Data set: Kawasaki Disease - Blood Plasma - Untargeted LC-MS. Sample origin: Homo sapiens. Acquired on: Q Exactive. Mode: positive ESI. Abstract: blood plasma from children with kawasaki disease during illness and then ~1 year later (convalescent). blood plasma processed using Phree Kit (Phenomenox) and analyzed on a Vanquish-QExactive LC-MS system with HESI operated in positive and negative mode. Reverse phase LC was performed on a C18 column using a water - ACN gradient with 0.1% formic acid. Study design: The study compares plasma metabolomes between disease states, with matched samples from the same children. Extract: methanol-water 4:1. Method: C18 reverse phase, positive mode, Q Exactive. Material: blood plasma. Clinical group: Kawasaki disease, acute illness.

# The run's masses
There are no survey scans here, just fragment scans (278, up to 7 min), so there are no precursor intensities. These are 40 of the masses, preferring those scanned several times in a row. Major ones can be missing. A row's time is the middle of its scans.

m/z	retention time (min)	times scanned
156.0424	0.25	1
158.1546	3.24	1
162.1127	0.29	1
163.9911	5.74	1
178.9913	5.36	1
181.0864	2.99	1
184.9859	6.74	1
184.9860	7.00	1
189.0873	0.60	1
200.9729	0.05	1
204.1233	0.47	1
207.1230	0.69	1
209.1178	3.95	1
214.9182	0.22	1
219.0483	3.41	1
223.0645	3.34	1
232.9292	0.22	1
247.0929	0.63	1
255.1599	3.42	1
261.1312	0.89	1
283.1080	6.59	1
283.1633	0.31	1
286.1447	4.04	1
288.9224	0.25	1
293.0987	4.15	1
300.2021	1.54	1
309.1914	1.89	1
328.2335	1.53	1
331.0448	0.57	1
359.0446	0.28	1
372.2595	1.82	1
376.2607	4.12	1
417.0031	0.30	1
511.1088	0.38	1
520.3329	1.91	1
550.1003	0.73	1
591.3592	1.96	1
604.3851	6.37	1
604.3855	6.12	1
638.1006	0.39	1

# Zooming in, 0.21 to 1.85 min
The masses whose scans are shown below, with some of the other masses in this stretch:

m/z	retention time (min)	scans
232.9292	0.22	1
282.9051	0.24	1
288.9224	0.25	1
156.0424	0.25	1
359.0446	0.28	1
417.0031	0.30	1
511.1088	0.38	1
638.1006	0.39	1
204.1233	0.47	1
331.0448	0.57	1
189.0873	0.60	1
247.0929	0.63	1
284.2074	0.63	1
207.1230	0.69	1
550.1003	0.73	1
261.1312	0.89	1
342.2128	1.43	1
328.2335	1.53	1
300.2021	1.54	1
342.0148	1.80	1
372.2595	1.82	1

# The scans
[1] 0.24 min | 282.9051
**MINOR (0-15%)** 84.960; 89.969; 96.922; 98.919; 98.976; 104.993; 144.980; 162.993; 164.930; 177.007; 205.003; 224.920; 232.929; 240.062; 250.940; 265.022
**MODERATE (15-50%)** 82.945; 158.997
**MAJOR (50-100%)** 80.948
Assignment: Reads as inorganic or metal-containing ion.

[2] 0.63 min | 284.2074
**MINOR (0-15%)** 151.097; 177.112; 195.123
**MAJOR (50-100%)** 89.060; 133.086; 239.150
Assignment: Losses from the precursor: C2H7N to 239.150. Tentatively 3,6,9,12,15-Pentaoxaheptadecan-1-ol, CCOCCOCCOCCOCCOCCO (C12H26O6, [M+NH4]+). Likely class: Organooxygen compounds.
Ranked candidates for C12H26O6 [M+NH4]+:
- 3,6,9,12,15-Pentaoxaheptadecan-1-ol, CCOCCOCCOCCOCCOCCO (0.55)
- not listed (0.45)

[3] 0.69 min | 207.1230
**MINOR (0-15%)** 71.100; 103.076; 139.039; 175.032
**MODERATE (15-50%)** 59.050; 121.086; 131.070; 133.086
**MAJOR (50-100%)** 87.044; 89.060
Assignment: Tentatively methyl 3-[2-(2-methoxyethoxy)ethoxy]propanoate, COCCOCCOCCC(=O)OC (C9H18O5, [M+H]+).
Ranked candidates for C9H18O5 [M+H]+:
- methyl 3-[2-(2-methoxyethoxy)ethoxy]propanoate, COCCOCCOCCC(=O)OC (0.62)
- not listed (0.38)

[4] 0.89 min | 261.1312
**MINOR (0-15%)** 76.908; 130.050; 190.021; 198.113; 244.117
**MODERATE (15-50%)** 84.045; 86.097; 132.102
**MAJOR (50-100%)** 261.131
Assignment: Small ions: 86.097 C5H12N+, 84.045 C4H6NO+. Commonly read as 86.097 (leucine or isoleucine immonium), 84.045 (glutamate or glutamine fragment), though other structures fit. No confident formula. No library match.

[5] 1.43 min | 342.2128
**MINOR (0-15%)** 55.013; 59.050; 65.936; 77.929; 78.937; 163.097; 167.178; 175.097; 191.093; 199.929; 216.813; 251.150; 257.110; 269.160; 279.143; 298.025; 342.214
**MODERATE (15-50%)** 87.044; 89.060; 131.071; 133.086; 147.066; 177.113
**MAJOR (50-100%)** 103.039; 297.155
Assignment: Losses from the precursor: C2H7N to 297.155, C3H9NO2 to 251.150. Tentatively CCOC(=O)COCCOCCOCCOCCOCCO or a related isomer (C14H28O8, [M+NH4]+).
Ranked candidates for C14H28O8 [M+NH4]+:
- CCOC(=O)COCCOCCOCCOCCOCCO (0.42)
- not listed (0.58)

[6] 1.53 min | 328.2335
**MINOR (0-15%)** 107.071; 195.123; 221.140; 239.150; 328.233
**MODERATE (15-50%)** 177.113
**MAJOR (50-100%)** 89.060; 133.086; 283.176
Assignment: Losses from the precursor: C2H7N to 283.176. Tentatively CCOCCOCCOCCOCCOCCOCCO (C14H30O7, [M+NH4]+). Likely class: Organooxygen compounds.
Ranked candidates for C14H30O7 [M+NH4]+:
- CCOCCOCCOCCOCCOCCOCCO (0.63)
- not listed (0.37)

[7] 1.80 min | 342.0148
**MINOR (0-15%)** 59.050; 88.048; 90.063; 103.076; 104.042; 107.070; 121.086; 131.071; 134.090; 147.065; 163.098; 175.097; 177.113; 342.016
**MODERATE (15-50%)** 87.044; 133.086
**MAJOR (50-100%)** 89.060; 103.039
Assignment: Small ions: 103.039 C4H7O3+, 89.060 C4H9O2+, 87.044 C4H7O2+, 59.050 C3H7O+. Commonly read as 89.060 (polyethylene glycol unit), though other structures fit. Candidate ion formulas, none certain: C9H14NO9P2+, score 0.54; C11H14KNO7P+, score 0.19. Top candidate: [M+H]+ of C9H13NO9P2. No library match.

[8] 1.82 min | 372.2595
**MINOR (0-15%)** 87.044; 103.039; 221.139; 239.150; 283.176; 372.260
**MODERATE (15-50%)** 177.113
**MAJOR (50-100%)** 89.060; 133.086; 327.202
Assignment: Losses from the precursor: C2H7N to 327.202. C16H38NO8+; most likely C16H34O8 as [M+NH4]+. No structure assigned. Likely class: Organooxygen compounds.

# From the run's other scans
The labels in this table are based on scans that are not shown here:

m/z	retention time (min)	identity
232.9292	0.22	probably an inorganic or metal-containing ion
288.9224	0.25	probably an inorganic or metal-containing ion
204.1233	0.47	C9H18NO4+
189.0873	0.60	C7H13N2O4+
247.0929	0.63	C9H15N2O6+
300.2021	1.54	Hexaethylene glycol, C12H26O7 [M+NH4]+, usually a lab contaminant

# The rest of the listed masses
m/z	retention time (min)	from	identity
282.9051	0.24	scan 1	probably an inorganic or metal-containing ion
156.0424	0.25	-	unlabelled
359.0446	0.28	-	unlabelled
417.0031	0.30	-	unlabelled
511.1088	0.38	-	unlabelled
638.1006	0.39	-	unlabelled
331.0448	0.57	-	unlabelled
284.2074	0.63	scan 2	tentatively 3,6,9,12,15-Pentaoxaheptadecan-1-ol, C12H26O6 [M+NH4]+, usually a lab contaminant
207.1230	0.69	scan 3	tentatively methyl 3-[2-(2-methoxyethoxy)ethoxy]propanoate, C9H18O5 [M+H]+, usually a lab contaminant
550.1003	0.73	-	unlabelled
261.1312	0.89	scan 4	unlabelled
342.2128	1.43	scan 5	tentatively CCOC(=O)COCCOCCOCCOCCOCCO or an isomer, C14H28O8 [M+NH4]+, usually a lab contaminant
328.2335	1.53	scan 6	tentatively CCOCCOCCOCCOCCOCCOCCO, C14H30O7 [M+NH4]+, usually a lab contaminant
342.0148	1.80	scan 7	unlabelled
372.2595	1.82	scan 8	probably C16H34O8 [M+NH4]+